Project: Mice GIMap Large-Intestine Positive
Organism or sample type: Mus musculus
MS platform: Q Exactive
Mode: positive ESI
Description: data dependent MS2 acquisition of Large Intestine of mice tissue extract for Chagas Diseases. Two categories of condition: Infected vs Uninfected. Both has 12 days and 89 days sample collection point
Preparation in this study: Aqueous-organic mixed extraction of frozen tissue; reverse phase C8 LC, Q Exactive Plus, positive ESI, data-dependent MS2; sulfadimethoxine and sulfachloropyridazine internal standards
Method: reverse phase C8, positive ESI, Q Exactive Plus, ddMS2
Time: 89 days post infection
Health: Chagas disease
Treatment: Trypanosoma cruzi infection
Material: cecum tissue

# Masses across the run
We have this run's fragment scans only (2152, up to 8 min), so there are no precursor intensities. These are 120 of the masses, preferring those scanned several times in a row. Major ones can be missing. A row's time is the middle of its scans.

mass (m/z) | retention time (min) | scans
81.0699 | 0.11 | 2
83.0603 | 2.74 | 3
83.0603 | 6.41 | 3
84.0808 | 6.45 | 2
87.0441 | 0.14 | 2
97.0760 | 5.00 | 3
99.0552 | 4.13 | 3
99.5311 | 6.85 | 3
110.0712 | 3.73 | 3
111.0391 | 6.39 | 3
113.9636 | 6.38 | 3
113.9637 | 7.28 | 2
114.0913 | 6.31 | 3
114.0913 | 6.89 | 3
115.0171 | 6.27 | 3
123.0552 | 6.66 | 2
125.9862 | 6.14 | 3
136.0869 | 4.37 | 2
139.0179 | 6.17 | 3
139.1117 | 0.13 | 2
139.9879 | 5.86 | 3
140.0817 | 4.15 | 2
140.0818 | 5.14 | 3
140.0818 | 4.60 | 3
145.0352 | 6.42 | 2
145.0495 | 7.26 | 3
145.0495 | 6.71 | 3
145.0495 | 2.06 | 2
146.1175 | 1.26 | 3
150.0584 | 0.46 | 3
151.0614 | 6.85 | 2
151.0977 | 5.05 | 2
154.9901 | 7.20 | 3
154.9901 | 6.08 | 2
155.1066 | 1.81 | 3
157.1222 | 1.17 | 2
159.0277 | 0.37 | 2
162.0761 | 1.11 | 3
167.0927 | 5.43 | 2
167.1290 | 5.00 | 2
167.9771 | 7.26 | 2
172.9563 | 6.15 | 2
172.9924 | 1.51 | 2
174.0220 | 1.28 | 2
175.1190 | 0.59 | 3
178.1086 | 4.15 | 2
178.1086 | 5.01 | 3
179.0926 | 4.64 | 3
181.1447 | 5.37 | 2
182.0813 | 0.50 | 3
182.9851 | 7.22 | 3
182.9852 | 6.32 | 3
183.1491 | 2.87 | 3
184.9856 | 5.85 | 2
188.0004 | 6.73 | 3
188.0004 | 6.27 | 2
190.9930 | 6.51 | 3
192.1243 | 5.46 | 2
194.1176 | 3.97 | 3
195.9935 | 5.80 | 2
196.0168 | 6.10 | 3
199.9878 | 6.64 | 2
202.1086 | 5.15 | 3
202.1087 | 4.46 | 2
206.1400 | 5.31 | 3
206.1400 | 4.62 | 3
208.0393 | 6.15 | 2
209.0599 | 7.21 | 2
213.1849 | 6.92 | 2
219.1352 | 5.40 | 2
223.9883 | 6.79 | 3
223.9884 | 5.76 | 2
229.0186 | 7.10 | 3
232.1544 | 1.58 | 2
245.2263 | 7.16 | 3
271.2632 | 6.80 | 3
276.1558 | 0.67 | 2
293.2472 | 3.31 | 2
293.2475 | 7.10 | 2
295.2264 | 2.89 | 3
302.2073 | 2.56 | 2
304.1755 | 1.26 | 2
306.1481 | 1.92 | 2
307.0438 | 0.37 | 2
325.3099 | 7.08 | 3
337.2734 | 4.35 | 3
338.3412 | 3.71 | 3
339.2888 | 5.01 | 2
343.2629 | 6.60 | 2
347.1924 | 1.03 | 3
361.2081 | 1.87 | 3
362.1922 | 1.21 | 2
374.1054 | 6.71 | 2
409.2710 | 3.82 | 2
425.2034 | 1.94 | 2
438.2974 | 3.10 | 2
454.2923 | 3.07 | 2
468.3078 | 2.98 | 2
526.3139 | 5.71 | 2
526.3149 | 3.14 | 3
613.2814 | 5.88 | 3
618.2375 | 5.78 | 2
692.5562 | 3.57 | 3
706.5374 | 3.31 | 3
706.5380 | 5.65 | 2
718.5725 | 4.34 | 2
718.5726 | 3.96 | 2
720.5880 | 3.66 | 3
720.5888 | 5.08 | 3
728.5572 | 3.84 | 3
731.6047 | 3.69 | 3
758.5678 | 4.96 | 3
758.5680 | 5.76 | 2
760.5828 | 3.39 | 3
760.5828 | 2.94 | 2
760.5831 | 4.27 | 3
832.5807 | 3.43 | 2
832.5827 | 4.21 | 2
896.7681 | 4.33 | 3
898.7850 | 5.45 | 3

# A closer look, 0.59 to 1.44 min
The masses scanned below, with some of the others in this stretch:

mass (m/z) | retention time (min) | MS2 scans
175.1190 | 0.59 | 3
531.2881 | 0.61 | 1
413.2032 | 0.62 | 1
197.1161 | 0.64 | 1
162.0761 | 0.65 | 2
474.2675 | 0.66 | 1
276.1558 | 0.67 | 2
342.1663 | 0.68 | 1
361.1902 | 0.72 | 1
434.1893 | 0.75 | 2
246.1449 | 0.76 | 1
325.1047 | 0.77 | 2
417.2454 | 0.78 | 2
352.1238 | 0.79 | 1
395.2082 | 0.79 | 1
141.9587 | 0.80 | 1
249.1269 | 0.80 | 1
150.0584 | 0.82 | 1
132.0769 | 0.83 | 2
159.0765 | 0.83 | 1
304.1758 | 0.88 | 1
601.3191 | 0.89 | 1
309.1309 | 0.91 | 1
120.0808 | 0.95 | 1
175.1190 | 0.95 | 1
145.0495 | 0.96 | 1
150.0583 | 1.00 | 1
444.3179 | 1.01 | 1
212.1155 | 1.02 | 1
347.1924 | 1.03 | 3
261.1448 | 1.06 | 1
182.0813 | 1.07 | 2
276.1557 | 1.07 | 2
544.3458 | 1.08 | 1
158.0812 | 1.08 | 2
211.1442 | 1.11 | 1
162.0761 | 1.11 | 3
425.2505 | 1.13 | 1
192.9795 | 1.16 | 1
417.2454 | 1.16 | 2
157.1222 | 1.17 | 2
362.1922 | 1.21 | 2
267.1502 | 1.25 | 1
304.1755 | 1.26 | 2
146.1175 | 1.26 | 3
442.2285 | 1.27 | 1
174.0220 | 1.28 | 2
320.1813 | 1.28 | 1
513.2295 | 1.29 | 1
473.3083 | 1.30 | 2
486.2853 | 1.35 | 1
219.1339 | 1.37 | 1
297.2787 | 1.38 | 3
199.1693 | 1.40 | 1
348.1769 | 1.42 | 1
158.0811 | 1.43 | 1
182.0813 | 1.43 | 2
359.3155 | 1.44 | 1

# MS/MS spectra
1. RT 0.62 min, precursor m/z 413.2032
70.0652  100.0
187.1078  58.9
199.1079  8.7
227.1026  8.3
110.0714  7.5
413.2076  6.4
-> Assigned product ions: 199.1079 C9H15N2O3+, 187.1078 C8H15N2O3+, 70.0652 C4H8N+. Likely formula C18H28N4O7 ([M+H]+, ion C18H29N4O7+). Likely class: Polypeptides.
Ranked candidates for C18H28N4O7 [M+H]+: 0.20 CC(NC(=O)C1CCCN1C(=O)C(CCC(=O)O)NC(=O)C1CCCN1)C(=O)O (in silico); 0.80 other

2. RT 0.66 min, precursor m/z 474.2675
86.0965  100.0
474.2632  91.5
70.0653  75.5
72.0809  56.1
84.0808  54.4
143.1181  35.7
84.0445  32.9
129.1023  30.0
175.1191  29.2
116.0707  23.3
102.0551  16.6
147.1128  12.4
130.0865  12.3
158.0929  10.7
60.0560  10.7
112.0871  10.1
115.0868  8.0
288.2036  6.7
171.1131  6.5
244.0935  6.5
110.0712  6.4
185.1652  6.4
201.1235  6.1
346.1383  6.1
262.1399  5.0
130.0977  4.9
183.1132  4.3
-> Fragments with one fitting formula: 143.1181 C7H15N2O+, 86.0965 C5H12N+, 84.0808 C5H10N+, 72.0809 C4H10N+, 70.0653 C4H8N+.

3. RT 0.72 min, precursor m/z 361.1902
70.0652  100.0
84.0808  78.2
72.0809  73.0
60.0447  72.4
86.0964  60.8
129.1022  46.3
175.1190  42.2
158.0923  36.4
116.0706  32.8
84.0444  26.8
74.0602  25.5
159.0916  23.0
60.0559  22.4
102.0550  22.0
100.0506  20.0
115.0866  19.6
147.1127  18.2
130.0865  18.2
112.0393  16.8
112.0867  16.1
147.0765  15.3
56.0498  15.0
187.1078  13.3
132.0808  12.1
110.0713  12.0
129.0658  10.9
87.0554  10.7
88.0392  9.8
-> Candidate ion formulas, none certain: C15H29N4O4S+, score 0.54; C23H25N2O2+, score 0.13. Top candidate: [M+H]+ of C15H28N4O4S. Assuming C15H29N4O4S+: assigned product ions: 84.0808 C5H10N+, 70.0652 C4H8N+.

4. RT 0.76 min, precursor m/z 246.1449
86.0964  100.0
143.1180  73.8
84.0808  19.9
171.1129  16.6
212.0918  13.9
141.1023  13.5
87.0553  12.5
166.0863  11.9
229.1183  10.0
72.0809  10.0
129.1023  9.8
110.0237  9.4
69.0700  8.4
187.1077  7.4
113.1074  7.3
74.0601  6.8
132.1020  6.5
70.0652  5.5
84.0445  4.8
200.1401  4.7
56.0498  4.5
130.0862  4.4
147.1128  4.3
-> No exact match. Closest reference: aspartylleucine, CC(C)CC(NC(=O)C(N)CC(=O)O)C(=O)O ([M+H]+ 247.1288), shifted by -0.9840 (+HN -O). Ion C10H20N3O4+, neutral C10H19N3O4. Treat the relationship as a lead only.

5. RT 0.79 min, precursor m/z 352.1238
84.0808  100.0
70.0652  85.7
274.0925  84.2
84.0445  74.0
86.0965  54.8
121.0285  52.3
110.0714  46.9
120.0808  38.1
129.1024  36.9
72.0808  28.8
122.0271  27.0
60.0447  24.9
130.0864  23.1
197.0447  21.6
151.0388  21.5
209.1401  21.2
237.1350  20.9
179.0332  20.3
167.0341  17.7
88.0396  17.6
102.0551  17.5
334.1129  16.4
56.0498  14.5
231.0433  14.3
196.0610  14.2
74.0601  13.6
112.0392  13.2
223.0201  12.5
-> Neutral losses: H2O to 334.1129. Assigned product ions: 274.0925 C11H16NO7+, 84.0808 C5H10N+, 70.0652 C4H8N+. Tentative composition C13H22NO10+.
Ranked candidates for C13H21NO10 [M+H]+: 0.18 N-Acetyl-9-O-acetylneuraminic acid, CC(=O)NC1C(O)CC(O)(C(=O)O)OC1C(O)C(O)COC(C)=O; 0.06 CC(=O)NC1C(OC(C)=O)CC(O)(C(=O)O)OC1C(O)C(O)CO; 0.05 7-O-Acetyl-N-acetylneuraminic acid, CC(=O)NC1C(O)CC(O)(C(=O)O)OC1C(OC(C)=O)C(O)CO; 0.03 CC(=O)NC1C(O)CC(OC(C)=O)(C(=O)O)OC1C(O)C(O)CO; 0.03 CC(=O)N(C(C)=O)C1C(O)CC(O)(C(=O)O)OC1C(O)C(O)CO; 0.65 other

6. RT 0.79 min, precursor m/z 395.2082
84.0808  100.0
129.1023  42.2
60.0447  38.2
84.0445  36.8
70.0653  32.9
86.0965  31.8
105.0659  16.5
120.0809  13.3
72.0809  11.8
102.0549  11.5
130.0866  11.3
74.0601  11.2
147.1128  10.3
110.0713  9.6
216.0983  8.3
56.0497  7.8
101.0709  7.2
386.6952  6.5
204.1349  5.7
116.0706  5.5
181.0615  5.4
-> Fragments with one fitting formula: 129.1023 C6H13N2O+, 84.0808 C5H10N+, 84.0445 C4H6NO+, 70.0653 C4H8N+, 60.0447 C2H6NO+. Candidate ion formulas, none certain: C22H27N4O3+, score 0.17.

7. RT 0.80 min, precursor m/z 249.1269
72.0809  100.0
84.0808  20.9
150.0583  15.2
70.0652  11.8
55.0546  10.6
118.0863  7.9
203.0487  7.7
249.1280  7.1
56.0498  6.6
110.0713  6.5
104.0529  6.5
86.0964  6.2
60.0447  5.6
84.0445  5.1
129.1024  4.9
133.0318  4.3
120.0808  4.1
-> Peaks explained: 84.0808 C5H10N+, 72.0809 C4H10N+. Level 3: C10H20N2O3S | [M+H]+ | C(=O)(NC(CCSC)C(=O)O)C(N)C(C)C or isomer. Compound class: Organic acids and derivatives > Carboxylic acids and derivatives.

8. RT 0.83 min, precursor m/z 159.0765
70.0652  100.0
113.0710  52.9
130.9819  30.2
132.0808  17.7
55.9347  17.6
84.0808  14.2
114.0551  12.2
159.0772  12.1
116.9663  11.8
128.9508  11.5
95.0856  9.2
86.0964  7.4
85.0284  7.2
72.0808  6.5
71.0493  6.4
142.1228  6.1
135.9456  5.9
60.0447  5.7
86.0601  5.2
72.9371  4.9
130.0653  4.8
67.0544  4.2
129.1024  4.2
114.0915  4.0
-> Neutral losses: CH3NO to 114.0551, CH2O2 to 113.0710. Likely formula C6H10N2O3 ([M+H]+, ion C6H11N2O3+).

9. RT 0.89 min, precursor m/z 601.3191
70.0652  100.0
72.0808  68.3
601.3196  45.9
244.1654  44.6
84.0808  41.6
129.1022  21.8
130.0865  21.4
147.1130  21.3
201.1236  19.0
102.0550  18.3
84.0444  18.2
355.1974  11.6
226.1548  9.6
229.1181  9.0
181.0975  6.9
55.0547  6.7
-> Peaks explained: 244.1654 C11H22N3O3+, 84.0808 C5H10N+, 72.0808 C4H10N+, 70.0652 C4H8N+. Likely formula C26H44N6O10 ([M+H]+, ion C26H45N6O10+). Likely class: Polypeptides.
Ranked candidates for C26H44N6O10 [M+H]+: 0.22 CC(C)C(N)C(=O)NC(CCC(=O)O)C(=O)NC(CCC(=O)O)C(=O)N1CCCC1C(=O)NC(CCCCN)C(=O)O (in silico); 0.78 other

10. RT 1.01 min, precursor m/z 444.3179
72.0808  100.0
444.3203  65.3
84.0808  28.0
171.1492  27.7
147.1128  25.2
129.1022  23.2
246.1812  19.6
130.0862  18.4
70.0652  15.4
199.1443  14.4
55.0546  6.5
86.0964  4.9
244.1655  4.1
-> Fragment formulas: 171.1492 C9H19N2O+, 84.0808 C5H10N+, 72.0808 C4H10N+. Likely formula C21H41N5O5 ([M+H]+, ion C21H42N5O5+). Likely class: Polypeptides.
Ranked candidates for C21H41N5O5 [M+H]+: 0.16 CC(C)C(N)C(=O)NC(C(=O)NC(C(=O)NC(CCCCN)C(=O)O)C(C)C)C(C)C (in silico); 0.84 other

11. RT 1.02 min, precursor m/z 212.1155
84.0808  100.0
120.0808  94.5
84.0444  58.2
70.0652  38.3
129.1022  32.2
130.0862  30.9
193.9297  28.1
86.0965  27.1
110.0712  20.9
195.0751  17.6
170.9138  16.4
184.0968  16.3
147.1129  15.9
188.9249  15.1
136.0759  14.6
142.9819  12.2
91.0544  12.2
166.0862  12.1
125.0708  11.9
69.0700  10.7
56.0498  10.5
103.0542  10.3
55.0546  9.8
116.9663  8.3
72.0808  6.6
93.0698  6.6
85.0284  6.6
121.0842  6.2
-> Fragments with one fitting formula: 129.1022 C6H13N2O+, 120.0808 C8H10N+, 86.0965 C5H12N+, 84.0808 C5H10N+, 70.0652 C4H8N+.

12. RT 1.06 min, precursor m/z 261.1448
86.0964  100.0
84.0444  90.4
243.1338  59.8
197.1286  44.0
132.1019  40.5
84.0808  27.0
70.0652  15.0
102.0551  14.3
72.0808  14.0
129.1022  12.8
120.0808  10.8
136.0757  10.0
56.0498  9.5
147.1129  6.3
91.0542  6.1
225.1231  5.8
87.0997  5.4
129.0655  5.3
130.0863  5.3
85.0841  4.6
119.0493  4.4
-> Likely formula C11H20N2O5 ([M+H]+, ion C11H21N2O5+). Likely class: Carboxylic acids and derivatives.
Ranked candidates for C11H20N2O5 [M+H]+: 0.19 Glu-Leu, CC(C)CC(NC(=O)C(N)CCC(=O)O)C(=O)O; 0.10 glutamylisoleucine, CCC(C)C(NC(=O)C(N)CCC(=O)O)C(=O)O; 0.71 other

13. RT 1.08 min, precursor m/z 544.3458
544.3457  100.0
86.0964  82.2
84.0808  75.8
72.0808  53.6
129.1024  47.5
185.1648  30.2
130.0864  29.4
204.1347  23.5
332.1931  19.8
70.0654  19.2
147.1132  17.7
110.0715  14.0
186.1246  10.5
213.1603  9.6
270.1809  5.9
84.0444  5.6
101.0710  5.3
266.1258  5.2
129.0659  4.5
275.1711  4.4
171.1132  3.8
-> Fragments: 86.0964 C5H12N+, 84.0808 C5H10N+. Tentative composition C24H46N7O7+.

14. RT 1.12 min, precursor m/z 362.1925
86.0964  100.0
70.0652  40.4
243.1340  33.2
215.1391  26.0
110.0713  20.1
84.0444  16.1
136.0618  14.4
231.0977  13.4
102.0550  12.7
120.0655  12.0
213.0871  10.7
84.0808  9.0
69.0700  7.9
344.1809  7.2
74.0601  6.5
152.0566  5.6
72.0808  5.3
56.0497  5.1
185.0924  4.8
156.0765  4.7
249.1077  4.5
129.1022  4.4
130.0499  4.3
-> Fragments: 243.1340 C11H19N2O4+, 215.1391 C10H19N2O3+, 110.0713 C5H8N3+, 86.0964 C5H12N+, 84.0444 C4H6NO+, 70.0652 C4H8N+. Likely formula C15H27N3O7 ([M+H]+, ion C15H28N3O7+). Likely class: Polypeptides.
Ranked candidates for C15H27N3O7 [M+H]+: 0.42 Ile-Glu-Thr, CCC(C)C(N)C(=O)NC(CCC(=O)O)C(=O)NC(C(=O)O)C(C)O; 0.07 Leu-Glu-Thr, CC(C)CC(N)C(=O)NC(CCC(=O)O)C(=O)NC(C(=O)O)C(C)O; 0.51 other

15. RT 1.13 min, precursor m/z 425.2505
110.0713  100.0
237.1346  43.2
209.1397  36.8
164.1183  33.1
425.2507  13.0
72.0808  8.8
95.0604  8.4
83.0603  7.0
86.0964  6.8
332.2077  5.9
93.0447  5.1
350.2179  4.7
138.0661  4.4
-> Likely formula C19H32N6O5 ([M+H]+, ion C19H33N6O5+). Likely class: Polypeptides.
Ranked candidates for C19H32N6O5 [M+H]+: 0.14 CC(C)CC(NC(=O)C(NC(=O)C(N)Cc1cnc[nH]1)C(C)C)C(=O)NCC(=O)O (in silico); 0.05 CCC(C)C(NC(=O)C(NC(=O)C(N)Cc1cnc[nH]1)C(C)C)C(=O)NCC(=O)O (in silico); 0.81 other

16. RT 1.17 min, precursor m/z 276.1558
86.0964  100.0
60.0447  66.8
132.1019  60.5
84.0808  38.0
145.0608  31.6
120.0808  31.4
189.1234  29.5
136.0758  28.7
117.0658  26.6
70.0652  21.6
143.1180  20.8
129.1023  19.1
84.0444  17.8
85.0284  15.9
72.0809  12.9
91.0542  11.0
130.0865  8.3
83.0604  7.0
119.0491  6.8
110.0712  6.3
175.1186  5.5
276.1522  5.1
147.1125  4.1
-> Likely formula C11H21N3O5 ([M+H]+, ion C11H22N3O5+). Likely class: Carboxylic acids and derivatives.
Ranked candidates for C11H21N3O5 [M+H]+: 0.14 Ser-Gly-Ile, CCC(C)C(NC(=O)CNC(=O)C(N)CO)C(=O)O; 0.12 Ser-Gly-Leu, CC(C)CC(NC(=O)CNC(=O)C(N)CO)C(=O)O; 0.74 other

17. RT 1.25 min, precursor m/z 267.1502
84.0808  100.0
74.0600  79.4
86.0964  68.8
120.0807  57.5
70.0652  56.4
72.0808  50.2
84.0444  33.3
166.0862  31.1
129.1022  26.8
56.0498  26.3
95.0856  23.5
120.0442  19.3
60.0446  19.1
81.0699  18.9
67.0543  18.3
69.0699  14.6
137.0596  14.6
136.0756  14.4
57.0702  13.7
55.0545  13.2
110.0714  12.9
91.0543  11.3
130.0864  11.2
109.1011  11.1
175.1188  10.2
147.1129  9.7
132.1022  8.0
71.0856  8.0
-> Fragments with one fitting formula: 120.0807 C8H10N+, 86.0964 C5H12N+, 84.0808 C5H10N+, 74.0600 C3H8NO+, 70.0652 C4H8N+.

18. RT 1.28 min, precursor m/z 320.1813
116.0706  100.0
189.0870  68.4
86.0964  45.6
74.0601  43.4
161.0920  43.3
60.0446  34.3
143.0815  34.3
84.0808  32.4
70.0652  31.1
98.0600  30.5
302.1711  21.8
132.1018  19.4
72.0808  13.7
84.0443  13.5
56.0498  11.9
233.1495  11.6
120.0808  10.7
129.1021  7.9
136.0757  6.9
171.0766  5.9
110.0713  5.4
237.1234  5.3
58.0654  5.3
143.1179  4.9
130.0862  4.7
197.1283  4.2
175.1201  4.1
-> Fragments: 189.0870 C7H13N2O4+, 116.0706 C5H10NO2+. Likely formula C13H25N3O6 ([M+H]+, ion C13H26N3O6+). Likely class: Carboxylic acids and derivatives.
Ranked candidates for C13H25N3O6 [M+H]+: 0.11 Ser-Thr-Ile, CCC(C)C(NC(=O)C(NC(=O)C(N)CO)C(C)O)C(=O)O; 0.09 Ser-Thr-Leu, CC(C)CC(NC(=O)C(NC(=O)C(N)CO)C(C)O)C(=O)O; 0.80 other

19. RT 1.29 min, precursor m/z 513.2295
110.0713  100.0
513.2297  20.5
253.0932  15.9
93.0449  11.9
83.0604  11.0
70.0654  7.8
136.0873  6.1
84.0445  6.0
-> The ion is C21H33N6O9+.

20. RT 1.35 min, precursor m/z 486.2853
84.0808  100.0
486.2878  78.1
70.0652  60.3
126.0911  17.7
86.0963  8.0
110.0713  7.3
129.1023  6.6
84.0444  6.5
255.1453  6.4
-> Fragments with one fitting formula: 126.0911 C7H12NO+, 110.0713 C5H8N3+, 86.0963 C5H12N+, 84.0808 C5H10N+, 70.0652 C4H8N+.

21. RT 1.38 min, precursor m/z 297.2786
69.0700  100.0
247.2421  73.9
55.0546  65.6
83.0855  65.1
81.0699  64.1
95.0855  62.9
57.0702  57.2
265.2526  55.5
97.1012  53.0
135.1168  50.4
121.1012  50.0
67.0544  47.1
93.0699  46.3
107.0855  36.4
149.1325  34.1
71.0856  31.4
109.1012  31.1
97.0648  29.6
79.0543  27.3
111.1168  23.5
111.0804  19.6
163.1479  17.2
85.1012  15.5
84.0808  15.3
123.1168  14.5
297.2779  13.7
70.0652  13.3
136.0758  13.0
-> Formula only (level 4): C19H36O2, [M+H]+.

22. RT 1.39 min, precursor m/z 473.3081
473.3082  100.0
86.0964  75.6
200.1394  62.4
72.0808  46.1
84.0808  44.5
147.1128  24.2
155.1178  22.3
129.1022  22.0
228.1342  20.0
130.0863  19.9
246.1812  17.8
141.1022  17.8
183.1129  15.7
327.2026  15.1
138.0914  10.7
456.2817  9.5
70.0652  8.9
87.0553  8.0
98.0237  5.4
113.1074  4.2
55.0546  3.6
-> Likely formula C21H40N6O6 ([M+H]+, ion C21H41N6O6+). Likely class: Polypeptides.
Ranked candidates for C21H40N6O6 [M+H]+: 0.17 CC(C)CC(NC(=O)C(N)CC(N)=O)C(=O)NC(C(=O)NC(CCCCN)C(=O)O)C(C)C (in silico); 0.05 CCC(C)C(NC(=O)C(N)CC(N)=O)C(=O)NC(C(=O)NC(CCCCN)C(=O)O)C(C)C (in silico); 0.78 other

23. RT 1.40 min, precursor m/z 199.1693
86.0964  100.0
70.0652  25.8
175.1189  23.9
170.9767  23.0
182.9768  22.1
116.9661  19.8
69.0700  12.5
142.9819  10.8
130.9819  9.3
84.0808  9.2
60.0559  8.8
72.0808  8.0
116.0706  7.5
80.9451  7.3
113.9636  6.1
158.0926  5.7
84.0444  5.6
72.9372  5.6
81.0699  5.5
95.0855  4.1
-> Fragments with one fitting formula: 81.0699 C6H9+, 69.0700 C5H9+.

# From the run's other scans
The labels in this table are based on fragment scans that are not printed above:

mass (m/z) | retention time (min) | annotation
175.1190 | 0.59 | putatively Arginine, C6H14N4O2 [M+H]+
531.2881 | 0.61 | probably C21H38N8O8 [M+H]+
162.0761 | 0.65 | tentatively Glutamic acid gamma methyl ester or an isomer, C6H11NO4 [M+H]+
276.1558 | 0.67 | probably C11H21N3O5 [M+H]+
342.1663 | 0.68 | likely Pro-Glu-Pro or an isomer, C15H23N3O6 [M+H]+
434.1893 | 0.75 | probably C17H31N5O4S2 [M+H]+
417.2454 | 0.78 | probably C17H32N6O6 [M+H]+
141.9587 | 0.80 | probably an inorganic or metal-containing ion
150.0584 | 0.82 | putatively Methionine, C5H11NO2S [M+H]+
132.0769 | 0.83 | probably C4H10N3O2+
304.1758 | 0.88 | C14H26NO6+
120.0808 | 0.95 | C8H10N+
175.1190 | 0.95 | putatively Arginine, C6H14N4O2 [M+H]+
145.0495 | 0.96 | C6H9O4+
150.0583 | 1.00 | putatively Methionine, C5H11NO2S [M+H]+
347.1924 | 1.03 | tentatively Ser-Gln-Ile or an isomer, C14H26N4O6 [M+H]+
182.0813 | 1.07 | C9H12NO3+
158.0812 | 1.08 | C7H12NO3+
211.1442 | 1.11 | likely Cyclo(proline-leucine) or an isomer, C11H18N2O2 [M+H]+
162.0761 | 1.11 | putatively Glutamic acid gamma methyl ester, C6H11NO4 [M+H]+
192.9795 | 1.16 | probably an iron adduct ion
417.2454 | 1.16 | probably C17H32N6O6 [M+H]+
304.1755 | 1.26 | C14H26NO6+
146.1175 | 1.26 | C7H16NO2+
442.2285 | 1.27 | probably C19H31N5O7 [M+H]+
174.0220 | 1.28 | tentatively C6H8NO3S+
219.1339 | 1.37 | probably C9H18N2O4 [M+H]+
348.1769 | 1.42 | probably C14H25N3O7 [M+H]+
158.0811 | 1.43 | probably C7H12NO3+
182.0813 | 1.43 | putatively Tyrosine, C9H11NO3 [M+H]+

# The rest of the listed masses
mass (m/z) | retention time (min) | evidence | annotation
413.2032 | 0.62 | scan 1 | probably C18H28N4O7 [M+H]+
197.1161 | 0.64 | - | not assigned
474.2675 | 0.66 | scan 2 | not assigned
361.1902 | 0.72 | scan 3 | not assigned
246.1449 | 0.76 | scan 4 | probably C10H19N3O4 [M+H]+
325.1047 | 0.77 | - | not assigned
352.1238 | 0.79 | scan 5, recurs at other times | tentatively C13H22NO10+ (perhaps background, or a peak's tail)
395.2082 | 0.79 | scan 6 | not assigned
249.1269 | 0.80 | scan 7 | tentatively CSCCC(NC(=O)C(N)C(C)C)C(=O)O or an isomer, C10H20N2O3S [M+H]+
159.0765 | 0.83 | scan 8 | probably C6H10N2O3 [M+H]+
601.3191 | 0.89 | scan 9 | probably C26H44N6O10 [M+H]+
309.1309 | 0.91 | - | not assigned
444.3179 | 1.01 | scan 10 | probably C21H41N5O5 [M+H]+
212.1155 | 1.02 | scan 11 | not assigned
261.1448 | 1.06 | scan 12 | probably C11H20N2O5 [M+H]+
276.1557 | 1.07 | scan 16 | probably C11H21N3O5 [M+H]+
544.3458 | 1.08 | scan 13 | tentatively C24H46N7O7+
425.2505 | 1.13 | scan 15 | probably C19H32N6O5 [M+H]+
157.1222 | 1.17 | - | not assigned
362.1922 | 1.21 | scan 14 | probably C15H27N3O7 [M+H]+
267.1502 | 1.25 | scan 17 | not assigned
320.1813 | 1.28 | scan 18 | probably C13H25N3O6 [M+H]+
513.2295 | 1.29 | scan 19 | C21H33N6O9+
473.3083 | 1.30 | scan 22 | probably C21H40N6O6 [M+H]+
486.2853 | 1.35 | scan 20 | not assigned
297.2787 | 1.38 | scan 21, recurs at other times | probably C19H36O2 [M+H]+ (perhaps background, or a peak's tail)
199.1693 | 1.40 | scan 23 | not assigned
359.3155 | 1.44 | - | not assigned